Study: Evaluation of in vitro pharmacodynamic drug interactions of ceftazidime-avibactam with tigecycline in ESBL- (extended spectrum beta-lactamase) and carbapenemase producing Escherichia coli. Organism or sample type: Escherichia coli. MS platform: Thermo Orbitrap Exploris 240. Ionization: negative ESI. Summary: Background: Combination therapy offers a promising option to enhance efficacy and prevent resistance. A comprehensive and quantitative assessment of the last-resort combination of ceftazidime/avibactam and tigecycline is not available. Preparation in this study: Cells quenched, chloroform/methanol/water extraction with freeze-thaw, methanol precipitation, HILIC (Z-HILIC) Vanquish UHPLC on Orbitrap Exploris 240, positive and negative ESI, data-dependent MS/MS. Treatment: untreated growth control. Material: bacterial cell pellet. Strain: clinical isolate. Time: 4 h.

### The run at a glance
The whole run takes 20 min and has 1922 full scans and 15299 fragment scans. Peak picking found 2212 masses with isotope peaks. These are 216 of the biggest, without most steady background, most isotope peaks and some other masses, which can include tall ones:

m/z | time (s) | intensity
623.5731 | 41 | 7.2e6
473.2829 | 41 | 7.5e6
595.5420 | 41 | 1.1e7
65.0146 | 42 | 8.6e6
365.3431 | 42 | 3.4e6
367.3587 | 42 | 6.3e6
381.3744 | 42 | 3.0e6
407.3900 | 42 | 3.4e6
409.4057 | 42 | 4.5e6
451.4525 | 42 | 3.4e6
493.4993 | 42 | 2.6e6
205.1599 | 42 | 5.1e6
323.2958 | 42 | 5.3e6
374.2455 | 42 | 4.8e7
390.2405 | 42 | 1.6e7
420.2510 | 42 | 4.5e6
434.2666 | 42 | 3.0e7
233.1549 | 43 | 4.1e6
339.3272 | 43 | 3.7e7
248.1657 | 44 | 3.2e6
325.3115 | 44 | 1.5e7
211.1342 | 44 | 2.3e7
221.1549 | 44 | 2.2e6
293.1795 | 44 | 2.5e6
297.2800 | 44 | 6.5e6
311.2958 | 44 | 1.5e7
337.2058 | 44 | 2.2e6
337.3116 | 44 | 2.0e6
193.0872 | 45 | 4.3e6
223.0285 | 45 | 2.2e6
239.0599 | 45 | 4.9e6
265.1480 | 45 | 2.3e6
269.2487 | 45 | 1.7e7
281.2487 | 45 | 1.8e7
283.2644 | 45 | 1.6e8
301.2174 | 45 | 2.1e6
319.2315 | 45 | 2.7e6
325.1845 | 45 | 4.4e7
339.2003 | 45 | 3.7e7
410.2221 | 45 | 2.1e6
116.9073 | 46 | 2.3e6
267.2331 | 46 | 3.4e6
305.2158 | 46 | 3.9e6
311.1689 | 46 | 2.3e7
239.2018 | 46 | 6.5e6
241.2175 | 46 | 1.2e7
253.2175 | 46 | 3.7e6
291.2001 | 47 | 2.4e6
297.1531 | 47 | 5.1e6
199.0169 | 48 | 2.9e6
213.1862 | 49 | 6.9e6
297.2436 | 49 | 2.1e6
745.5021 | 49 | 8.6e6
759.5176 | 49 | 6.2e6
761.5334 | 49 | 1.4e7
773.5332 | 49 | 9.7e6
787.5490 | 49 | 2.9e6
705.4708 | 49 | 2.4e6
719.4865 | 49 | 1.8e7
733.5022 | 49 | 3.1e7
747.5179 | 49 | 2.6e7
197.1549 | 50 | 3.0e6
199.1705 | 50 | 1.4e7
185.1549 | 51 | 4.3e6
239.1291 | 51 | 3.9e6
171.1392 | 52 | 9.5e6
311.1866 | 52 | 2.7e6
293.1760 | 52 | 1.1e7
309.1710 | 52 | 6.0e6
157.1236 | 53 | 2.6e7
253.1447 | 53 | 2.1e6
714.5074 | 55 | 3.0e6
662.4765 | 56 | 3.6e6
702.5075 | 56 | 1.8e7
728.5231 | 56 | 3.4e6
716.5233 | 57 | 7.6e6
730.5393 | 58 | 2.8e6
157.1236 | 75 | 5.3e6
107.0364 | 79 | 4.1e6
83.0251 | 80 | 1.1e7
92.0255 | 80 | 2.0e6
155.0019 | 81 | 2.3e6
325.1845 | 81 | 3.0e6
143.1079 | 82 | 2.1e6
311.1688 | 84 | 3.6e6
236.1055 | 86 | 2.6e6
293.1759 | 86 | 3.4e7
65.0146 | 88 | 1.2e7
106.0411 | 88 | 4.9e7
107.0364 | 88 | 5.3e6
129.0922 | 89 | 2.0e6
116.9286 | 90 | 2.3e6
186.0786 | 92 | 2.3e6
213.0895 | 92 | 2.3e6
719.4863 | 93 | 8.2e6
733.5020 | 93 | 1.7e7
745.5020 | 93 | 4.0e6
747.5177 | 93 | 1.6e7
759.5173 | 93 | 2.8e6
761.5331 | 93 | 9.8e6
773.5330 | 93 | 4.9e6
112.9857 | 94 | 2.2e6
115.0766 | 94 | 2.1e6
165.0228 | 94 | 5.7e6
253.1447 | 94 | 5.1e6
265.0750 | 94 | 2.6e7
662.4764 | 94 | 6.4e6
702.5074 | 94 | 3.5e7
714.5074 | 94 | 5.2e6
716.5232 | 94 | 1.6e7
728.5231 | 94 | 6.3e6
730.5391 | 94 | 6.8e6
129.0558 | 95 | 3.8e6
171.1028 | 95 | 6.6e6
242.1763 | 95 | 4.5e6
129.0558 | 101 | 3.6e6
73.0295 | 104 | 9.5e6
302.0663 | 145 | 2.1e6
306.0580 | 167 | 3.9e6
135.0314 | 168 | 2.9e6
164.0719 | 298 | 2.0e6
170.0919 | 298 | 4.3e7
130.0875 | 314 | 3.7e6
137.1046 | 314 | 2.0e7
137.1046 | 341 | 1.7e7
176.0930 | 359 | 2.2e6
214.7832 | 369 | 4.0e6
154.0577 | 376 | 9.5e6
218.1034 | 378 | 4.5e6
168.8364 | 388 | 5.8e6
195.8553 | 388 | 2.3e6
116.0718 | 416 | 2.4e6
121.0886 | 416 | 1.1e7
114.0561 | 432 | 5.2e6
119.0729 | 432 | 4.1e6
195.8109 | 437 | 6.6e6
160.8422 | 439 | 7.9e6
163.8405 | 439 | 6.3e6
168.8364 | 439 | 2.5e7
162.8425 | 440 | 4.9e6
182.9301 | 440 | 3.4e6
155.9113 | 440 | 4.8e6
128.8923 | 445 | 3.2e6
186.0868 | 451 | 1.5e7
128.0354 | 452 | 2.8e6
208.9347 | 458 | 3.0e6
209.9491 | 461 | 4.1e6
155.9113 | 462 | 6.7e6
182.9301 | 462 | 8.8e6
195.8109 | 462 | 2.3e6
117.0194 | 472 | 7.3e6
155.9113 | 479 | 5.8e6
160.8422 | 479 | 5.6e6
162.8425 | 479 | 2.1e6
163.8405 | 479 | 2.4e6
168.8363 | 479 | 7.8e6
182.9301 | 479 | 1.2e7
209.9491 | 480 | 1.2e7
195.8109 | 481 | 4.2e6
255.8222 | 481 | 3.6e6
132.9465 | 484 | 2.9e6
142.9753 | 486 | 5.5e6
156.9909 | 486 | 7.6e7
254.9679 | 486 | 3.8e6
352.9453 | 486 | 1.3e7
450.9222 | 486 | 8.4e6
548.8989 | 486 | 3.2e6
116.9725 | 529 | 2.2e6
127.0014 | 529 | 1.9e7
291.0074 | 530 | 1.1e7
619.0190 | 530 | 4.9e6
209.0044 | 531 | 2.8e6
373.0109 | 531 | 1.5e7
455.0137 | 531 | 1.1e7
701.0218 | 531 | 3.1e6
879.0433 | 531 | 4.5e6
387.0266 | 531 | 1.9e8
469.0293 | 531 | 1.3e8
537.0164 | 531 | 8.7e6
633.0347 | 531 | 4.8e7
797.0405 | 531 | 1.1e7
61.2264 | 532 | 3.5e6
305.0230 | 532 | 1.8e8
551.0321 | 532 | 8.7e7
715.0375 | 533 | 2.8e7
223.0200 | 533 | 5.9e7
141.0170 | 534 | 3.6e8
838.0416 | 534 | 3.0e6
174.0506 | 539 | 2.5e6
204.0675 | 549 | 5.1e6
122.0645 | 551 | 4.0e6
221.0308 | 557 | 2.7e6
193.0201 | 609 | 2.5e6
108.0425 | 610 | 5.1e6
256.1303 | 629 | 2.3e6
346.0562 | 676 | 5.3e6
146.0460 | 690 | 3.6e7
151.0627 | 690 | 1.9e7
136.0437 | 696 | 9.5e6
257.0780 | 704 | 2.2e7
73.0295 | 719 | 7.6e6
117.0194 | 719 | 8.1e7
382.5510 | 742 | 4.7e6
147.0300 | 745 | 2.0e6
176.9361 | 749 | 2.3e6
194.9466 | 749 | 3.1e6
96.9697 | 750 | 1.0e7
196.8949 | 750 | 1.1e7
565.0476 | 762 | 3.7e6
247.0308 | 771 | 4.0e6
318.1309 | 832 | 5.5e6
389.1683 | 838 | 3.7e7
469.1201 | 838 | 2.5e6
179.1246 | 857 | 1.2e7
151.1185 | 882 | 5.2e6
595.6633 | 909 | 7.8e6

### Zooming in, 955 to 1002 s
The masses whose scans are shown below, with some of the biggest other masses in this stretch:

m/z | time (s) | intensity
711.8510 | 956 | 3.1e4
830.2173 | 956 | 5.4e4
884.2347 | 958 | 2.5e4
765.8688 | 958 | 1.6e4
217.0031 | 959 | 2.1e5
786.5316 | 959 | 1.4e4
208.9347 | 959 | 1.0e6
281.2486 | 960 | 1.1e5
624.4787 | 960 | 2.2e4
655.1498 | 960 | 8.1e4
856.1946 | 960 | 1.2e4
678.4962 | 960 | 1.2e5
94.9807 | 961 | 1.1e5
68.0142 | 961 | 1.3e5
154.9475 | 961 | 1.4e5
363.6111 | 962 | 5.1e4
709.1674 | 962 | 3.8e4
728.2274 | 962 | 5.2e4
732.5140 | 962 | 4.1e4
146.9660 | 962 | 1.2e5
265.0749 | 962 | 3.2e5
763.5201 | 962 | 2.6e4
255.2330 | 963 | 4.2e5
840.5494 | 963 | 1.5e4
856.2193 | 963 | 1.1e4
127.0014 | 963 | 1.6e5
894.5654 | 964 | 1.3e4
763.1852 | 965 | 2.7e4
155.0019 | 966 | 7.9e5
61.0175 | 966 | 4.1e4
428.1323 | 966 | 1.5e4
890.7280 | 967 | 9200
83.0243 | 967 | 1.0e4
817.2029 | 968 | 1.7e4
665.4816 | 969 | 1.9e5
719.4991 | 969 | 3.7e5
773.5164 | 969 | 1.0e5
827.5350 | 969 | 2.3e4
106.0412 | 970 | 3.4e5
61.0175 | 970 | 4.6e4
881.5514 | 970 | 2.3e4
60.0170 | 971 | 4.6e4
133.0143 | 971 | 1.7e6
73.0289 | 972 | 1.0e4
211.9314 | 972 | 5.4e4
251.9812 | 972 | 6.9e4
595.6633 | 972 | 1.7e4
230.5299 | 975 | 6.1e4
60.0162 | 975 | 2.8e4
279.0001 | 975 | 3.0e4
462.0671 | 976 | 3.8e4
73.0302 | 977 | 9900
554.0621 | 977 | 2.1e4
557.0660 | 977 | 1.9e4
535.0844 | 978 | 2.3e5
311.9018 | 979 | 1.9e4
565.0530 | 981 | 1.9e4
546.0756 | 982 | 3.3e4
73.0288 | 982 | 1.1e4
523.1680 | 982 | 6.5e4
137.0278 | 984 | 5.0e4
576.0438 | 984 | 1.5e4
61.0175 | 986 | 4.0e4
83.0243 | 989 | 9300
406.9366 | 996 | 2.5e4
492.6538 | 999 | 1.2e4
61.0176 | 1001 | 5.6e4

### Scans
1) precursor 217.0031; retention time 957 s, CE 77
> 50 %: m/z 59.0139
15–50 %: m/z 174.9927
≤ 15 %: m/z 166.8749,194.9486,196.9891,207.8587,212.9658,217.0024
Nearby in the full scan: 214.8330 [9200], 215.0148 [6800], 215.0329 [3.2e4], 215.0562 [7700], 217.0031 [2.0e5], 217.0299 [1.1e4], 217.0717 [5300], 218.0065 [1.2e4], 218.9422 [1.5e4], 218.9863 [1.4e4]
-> Losses from the precursor: C2H2O to 174.9927. Tentative formulas, best first: C4H11O6P2- 0.28; C5H5N4O4S- 0.09. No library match.

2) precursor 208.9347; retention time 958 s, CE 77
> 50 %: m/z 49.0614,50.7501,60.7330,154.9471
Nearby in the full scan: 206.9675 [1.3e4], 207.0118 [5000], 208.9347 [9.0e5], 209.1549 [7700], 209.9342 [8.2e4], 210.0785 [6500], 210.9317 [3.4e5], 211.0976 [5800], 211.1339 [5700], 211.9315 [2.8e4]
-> Ion formula probably C5H3Cl2N2OS-. This scan alone may not settle the call. Some main peaks are unassigned, so the spectrum may be mixed.

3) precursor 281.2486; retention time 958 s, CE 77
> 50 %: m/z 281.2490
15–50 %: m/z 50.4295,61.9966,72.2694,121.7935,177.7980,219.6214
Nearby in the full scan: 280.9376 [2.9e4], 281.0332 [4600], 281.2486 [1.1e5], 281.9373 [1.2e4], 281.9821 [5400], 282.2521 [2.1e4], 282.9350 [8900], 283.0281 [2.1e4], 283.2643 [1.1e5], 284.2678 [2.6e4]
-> Composition C18H33O2-; not identified further. This scan alone may not settle the call. Some main peaks are unassigned, so the spectrum may be mixed.

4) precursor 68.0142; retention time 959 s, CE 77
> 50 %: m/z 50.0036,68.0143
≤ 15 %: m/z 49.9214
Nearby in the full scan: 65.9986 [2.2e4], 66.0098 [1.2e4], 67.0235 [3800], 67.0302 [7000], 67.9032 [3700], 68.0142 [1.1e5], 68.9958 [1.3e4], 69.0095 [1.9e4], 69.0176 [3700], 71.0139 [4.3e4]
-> Likely formula C3H3NO ([M-H]-, ion C3H2NO-). This scan alone may not settle the call.
Peaks:
- m/z 50.0036 C3N- loss of H2O
- m/z 68.0143 C3H2NO- precursor

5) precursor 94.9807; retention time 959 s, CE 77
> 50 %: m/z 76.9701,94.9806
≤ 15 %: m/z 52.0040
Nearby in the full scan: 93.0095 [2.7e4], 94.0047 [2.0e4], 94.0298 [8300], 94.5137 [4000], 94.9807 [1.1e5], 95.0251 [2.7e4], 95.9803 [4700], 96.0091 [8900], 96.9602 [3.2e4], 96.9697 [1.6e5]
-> Composition CH3O3S-; not identified further. This scan alone may not settle the call.
Possible structures for CH4O3S [M-H]- (probability):
- 22% Methanesulfonic acid, CS(=O)(=O)O
- 6% C=S(=O)(O)O
- 3% hydroxymethanesulfinic acid, O=S(O)CO
- 69% none of these
Peaks:
- m/z 76.9701 CHO2S- loss of H2O
- m/z 94.9806 CH3O3S- precursor

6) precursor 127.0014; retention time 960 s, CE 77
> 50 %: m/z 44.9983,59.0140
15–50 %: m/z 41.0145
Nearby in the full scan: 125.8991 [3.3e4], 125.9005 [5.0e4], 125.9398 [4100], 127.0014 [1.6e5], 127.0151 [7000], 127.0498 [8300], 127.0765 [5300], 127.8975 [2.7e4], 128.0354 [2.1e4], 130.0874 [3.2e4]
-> Reads as salt cluster ion (C3H4O4Na-). This scan alone may not settle the call.

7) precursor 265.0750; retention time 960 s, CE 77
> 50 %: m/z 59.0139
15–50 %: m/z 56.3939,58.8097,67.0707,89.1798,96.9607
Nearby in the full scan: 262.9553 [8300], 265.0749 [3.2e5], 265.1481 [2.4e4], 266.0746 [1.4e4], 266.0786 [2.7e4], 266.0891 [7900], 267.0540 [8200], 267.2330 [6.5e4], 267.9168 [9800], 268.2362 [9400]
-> Ion formula probably C10H17O6S-.
Peaks:
- m/z 59.0139 C2H3O2-
- m/z 96.9607 HO4S- loss of C10H16O2

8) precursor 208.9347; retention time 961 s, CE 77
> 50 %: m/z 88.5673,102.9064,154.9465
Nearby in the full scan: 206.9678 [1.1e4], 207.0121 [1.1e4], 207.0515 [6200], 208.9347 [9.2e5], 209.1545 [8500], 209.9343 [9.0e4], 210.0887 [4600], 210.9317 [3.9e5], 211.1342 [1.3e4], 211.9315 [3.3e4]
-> Ion formula probably C5H3Cl2N2OS-. This scan alone may not settle the call. Some main peaks are unassigned, so the spectrum may be mixed.

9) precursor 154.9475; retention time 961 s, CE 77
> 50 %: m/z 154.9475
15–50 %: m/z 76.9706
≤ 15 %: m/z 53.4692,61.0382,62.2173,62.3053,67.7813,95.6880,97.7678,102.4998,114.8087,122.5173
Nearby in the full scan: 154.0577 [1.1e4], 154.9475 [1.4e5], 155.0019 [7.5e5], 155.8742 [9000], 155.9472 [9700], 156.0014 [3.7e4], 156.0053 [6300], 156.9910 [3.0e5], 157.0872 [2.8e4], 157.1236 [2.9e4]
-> Ion formula probably C2H3O4S2-. This scan alone may not settle the call. The spectrum may be mixed.

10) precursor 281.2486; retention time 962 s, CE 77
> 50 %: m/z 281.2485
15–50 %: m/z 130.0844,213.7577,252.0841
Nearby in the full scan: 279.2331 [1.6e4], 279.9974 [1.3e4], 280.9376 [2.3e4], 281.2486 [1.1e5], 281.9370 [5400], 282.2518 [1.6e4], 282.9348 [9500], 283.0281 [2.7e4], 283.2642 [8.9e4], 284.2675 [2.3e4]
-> Composition C18H33O2-; not identified further.

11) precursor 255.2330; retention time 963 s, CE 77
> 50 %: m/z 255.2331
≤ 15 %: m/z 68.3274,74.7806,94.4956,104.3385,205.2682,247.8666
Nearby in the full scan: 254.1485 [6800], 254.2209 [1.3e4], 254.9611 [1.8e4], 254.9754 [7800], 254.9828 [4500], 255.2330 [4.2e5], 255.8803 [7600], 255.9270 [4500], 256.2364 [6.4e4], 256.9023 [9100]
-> Ion formula probably C16H31O2-. This scan alone may not settle the call.

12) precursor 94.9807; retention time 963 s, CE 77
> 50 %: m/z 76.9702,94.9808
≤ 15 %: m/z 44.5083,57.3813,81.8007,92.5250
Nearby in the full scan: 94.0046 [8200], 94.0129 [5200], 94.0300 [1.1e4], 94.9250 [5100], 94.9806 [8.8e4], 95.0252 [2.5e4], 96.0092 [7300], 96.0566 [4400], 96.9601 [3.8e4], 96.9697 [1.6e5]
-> Composition CH3O3S-; not identified further. This scan alone may not settle the call.
Possible structures for CH4O3S [M-H]- (probability):
- 26% Methanesulfonic acid, CS(=O)(=O)O
- 5% C=S(=O)(O)O
- 3% hydroxymethanesulfinic acid, O=S(O)CO
- 66% none of these
Peaks:
- m/z 76.9702 CHO2S- loss of H2O
- m/z 94.9808 CH3O3S- precursor

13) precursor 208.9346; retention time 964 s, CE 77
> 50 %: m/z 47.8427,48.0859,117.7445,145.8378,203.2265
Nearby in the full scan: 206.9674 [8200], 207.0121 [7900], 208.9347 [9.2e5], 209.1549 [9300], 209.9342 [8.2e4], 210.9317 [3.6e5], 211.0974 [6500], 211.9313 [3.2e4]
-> Ion formula probably C5H3Cl2N2OS-. This scan alone may not settle the call. Some main peaks are unassigned, so the spectrum may be mixed.

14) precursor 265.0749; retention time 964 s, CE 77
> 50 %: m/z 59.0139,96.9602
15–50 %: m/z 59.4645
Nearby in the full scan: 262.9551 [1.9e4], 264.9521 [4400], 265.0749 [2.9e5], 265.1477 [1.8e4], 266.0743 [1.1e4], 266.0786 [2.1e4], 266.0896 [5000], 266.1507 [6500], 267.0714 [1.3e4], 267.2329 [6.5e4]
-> Composition C10H17O6S-; not identified further. This scan alone may not settle the call.
Peaks:
- m/z 59.0139 C2H3O2-
- m/z 96.9602 HO4S- loss of C10H16O2

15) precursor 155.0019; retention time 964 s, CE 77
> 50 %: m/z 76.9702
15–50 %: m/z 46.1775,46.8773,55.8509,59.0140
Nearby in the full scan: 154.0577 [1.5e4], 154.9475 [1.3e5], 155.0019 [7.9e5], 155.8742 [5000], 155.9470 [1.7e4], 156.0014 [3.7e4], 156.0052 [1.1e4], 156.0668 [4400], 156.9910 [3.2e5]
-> Ion formula probably C3H7O5S-.
Possible structures (probability):
- 6% LLQ, O=S(=O)(O)CC(O)CO as [M-H]-
- 4% methyl hydroxymethanesulfinate, COS(=O)CO as [M+HCOO]-
- 4% 1,2,3-trihydroxypropane-1-sulfinic acid, O=S(O)C(O)C(O)CO as [M-H]-
- 86% none of these
Peaks:
- m/z 59.0140 C2H3O2- loss of CH4O3S
- m/z 76.9702 CHO2S- loss of C2H6O3

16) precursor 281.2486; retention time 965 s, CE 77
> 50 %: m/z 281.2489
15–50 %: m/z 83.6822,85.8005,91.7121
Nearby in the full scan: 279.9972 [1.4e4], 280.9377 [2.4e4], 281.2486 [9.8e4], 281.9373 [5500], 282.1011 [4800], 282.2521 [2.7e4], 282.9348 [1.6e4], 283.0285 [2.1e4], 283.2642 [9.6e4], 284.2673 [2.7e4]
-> Composition C18H33O2-; not identified further. This scan alone may not settle the call.

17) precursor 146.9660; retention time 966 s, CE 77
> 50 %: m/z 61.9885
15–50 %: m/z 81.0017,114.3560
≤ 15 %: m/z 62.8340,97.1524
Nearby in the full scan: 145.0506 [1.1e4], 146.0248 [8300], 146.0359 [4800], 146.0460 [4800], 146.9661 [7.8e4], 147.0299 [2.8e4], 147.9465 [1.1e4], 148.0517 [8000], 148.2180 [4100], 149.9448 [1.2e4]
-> Likely inorganic or metal-containing ion. This scan alone may not settle the call.

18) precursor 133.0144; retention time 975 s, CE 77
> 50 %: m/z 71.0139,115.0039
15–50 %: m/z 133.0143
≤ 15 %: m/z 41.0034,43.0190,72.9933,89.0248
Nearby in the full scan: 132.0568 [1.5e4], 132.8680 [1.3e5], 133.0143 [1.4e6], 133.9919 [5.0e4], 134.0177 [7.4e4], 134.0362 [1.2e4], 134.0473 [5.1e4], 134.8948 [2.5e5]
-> Putatively Malic acid (C4H6O5, [M-H]-): O=C(O)CC(O)C(=O)O.
Peaks:
- m/z 41.0034 C2HO- loss of C2H4O4
- m/z 43.0190 C2H3O- loss of C2H2O4
- m/z 71.0139 C3H3O2- loss of CH2O3
- m/z 72.9933 C2HO3- loss of C2H4O2
- m/z 89.0248 C3H5O3- loss of CO2
- m/z 115.0039 C4H3O4- loss of H2O
- m/z 133.0143 C4H5O5- precursor

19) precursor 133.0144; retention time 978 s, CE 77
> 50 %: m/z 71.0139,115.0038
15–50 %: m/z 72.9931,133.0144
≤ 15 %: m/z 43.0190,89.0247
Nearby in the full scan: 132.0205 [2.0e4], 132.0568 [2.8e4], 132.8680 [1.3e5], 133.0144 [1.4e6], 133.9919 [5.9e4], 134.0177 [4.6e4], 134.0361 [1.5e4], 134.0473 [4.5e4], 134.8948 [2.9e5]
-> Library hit: Malic acid; C4H6O5; [M-H]-; OC(=O)C(O)CC(=O)O. Belongs to Organic acids and derivatives / Hydroxy acids and derivatives.
Peaks:
- m/z 43.0190 C2H3O- loss of C2H2O4
- m/z 71.0139 C3H3O2- loss of CH2O3
- m/z 72.9931 C2HO3- loss of C2H4O2
- m/z 89.0247 C3H5O3- loss of CO2
- m/z 115.0038 C4H3O4- loss of H2O
- m/z 133.0144 C4H5O5- precursor

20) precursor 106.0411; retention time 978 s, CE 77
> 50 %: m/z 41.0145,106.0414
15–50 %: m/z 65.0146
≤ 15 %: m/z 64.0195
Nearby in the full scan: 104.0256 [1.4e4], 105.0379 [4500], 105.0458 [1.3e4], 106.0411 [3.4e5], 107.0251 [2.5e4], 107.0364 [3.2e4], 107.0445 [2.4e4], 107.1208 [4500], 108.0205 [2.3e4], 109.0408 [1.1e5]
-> Composition C5H4N3-; not identified further.
Peaks:
- m/z 64.0195 C4H2N- loss of CH2N2
- m/z 65.0146 C3HN2- loss of C2H3N
- m/z 106.0414 C5H4N3- precursor

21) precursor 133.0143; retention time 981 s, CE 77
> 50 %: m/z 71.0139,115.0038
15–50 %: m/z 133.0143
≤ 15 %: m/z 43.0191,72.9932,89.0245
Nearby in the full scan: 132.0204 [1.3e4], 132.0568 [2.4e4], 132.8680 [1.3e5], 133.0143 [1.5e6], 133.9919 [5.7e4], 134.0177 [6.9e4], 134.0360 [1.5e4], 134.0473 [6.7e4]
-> [M-H]- of Malic acid (C4H6O5); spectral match. C(C(=O)O)C(O)C(=O)O A positional isomer or stereoisomer could give the same spectrum. Belongs to Organic acids and derivatives / Hydroxy acids and derivatives.
Peaks:
- m/z 43.0191 C2H3O- loss of C2H2O4
- m/z 71.0139 C3H3O2- loss of CH2O3
- m/z 72.9932 C2HO3- loss of C2H4O2
- m/z 89.0245 C3H5O3- loss of CO2
- m/z 115.0038 C4H3O4- loss of H2O
- m/z 133.0143 C4H5O5- precursor

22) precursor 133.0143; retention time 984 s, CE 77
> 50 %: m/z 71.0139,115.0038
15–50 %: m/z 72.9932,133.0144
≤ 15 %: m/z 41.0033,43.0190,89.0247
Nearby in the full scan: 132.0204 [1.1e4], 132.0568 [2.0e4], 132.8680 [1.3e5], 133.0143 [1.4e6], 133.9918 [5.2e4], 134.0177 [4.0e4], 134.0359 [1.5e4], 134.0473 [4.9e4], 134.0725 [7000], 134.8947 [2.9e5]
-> [M-H]- of Malic acid (C4H6O5); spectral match. C(O)(CC(=O)O)C(=O)O.
Peaks:
- m/z 41.0033 C2HO- loss of C2H4O4
- m/z 43.0190 C2H3O- loss of C2H2O4
- m/z 71.0139 C3H3O2- loss of CH2O3
- m/z 72.9932 C2HO3- loss of C2H4O2
- m/z 89.0247 C3H5O3- loss of CO2
- m/z 115.0038 C4H3O4- loss of H2O
- m/z 133.0144 C4H5O5- precursor

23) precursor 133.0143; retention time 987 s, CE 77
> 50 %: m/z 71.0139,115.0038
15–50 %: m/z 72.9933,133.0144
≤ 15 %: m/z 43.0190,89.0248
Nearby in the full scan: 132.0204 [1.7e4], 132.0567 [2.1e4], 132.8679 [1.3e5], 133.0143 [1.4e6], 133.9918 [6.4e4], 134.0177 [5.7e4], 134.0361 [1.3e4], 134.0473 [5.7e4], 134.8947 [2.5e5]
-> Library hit: Malic acid; C4H6O5; [M-H]-; O=C(O)CC(O)C(=O)O. Class: Organic acids and derivatives > Hydroxy acids and derivatives.
Peaks:
- m/z 43.0190 C2H3O- loss of C2H2O4
- m/z 71.0139 C3H3O2- loss of CH2O3
- m/z 72.9933 C2HO3- loss of C2H4O2
- m/z 89.0248 C3H5O3- loss of CO2
- m/z 115.0038 C4H3O4- loss of H2O
- m/z 133.0144 C4H5O5- precursor

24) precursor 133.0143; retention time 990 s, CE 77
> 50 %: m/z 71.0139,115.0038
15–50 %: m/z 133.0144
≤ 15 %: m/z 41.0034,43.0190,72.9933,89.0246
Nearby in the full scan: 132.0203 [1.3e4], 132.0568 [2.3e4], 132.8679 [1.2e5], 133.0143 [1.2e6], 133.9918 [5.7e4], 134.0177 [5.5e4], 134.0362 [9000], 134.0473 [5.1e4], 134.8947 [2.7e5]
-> C4H6O5, seen as [M-H]-. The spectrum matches Malic acid, OC(CC(=O)O)C(=O)O (MSI level 2). Belongs to Organic acids and derivatives / Hydroxy acids and derivatives.
Peaks:
- m/z 41.0034 C2HO- loss of C2H4O4
- m/z 43.0190 C2H3O- loss of C2H2O4
- m/z 71.0139 C3H3O2- loss of CH2O3
- m/z 72.9933 C2HO3- loss of C2H4O2
- m/z 89.0246 C3H5O3- loss of CO2
- m/z 115.0038 C4H3O4- loss of H2O
- m/z 133.0144 C4H5O5- precursor

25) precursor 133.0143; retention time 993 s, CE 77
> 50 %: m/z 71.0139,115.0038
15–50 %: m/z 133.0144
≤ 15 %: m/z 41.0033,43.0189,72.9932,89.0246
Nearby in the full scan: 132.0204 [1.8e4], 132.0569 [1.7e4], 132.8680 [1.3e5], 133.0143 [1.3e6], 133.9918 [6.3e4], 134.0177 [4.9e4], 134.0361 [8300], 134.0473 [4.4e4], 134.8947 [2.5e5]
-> Putatively Malic acid (C4H6O5, [M-H]-): OC(=O)C(O)CC(=O)O. Compound class: Organic acids and derivatives > Hydroxy acids and derivatives.
Peaks:
- m/z 41.0033 C2HO- loss of C2H4O4
- m/z 43.0189 C2H3O- loss of C2H2O4
- m/z 71.0139 C3H3O2- loss of CH2O3
- m/z 72.9932 C2HO3- loss of C2H4O2
- m/z 89.0246 C3H5O3- loss of CO2
- m/z 115.0038 C4H3O4- loss of H2O
- m/z 133.0144 C4H5O5- precursor

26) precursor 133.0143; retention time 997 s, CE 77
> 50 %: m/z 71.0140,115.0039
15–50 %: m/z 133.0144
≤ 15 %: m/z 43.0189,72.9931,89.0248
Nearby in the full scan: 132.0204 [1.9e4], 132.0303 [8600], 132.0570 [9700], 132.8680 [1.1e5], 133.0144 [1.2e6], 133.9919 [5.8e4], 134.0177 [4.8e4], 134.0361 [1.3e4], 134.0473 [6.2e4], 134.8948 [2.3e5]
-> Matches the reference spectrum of Malic acid. Formula C4H6O5, ion [M-H]-, structure O=C(O)CC(O)C(=O)O.
Peaks:
- m/z 43.0189 C2H3O- loss of C2H2O4
- m/z 71.0140 C3H3O2- loss of CH2O3
- m/z 72.9931 C2HO3- loss of C2H4O2
- m/z 89.0248 C3H5O3- loss of CO2
- m/z 115.0039 C4H3O4- loss of H2O
- m/z 133.0144 C4H5O5- precursor

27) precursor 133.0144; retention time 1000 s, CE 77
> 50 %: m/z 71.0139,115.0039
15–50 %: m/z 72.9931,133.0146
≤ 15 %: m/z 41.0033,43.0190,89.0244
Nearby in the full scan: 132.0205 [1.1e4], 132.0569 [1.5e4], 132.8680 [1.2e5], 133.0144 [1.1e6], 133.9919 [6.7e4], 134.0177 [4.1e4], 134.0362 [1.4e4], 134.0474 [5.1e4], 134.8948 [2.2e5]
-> [M-H]-, C4H6O5, O=C(O)CC(O)C(=O)O, Malic acid [level 2].
Peaks:
- m/z 41.0033 C2HO- loss of C2H4O4
- m/z 43.0190 C2H3O- loss of C2H2O4
- m/z 71.0139 C3H3O2- loss of CH2O3
- m/z 72.9931 C2HO3- loss of C2H4O2
- m/z 89.0244 C3H5O3- loss of CO2
- m/z 115.0039 C4H3O4- loss of H2O
- m/z 133.0146 C4H5O5- precursor

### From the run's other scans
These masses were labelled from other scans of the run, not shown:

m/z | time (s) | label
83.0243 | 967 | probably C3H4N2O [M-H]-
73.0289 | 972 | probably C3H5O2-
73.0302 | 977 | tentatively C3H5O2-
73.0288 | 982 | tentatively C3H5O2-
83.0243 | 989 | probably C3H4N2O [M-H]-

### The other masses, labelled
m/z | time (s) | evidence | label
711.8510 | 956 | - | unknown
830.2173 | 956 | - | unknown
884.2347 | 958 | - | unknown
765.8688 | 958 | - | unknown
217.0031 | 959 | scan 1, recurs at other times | unknown (perhaps background, or a peak's tail)
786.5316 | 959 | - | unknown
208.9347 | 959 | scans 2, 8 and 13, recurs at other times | tentatively C5H3Cl2N2OS- (the spectrum may be mixed) (perhaps background, or a peak's tail)
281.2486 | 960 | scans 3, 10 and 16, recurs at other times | probably C18H33O2- (the spectrum may be mixed) (perhaps background, or a peak's tail)
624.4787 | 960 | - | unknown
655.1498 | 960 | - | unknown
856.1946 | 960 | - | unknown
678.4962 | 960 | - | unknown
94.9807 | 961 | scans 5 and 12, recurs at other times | probably CH3O3S- (perhaps background, or a peak's tail)
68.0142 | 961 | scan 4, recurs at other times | probably C3H3NO [M-H]- (perhaps background, or a peak's tail)
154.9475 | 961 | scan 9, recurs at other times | tentatively C2H3O4S2- (the spectrum may be mixed) (perhaps background, or a peak's tail)
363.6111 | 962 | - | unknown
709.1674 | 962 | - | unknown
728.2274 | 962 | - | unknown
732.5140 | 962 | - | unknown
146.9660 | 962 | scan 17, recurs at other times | probably an inorganic or metal-containing ion (perhaps background, or a peak's tail)
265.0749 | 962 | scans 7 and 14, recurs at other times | tentatively C10H17O6S- (perhaps background, or a peak's tail)
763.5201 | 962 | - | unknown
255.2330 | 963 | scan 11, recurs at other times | tentatively C16H31O2- (perhaps background, or a peak's tail)
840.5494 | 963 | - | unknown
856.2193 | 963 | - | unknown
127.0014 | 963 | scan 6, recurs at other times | probably a salt cluster ion (perhaps background, or a peak's tail)
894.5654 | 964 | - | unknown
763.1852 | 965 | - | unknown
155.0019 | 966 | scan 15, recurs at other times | tentatively C3H7O5S- (perhaps background, or a peak's tail)
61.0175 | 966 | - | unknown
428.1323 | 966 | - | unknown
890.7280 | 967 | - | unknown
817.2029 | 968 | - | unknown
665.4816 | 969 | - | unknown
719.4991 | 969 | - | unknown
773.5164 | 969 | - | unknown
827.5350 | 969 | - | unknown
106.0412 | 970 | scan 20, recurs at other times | C5H4N3- (perhaps background, or a peak's tail)
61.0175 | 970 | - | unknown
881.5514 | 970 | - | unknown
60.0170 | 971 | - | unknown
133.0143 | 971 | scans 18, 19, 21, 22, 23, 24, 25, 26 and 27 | putatively Malic acid, C4H6O5 [M-H]-
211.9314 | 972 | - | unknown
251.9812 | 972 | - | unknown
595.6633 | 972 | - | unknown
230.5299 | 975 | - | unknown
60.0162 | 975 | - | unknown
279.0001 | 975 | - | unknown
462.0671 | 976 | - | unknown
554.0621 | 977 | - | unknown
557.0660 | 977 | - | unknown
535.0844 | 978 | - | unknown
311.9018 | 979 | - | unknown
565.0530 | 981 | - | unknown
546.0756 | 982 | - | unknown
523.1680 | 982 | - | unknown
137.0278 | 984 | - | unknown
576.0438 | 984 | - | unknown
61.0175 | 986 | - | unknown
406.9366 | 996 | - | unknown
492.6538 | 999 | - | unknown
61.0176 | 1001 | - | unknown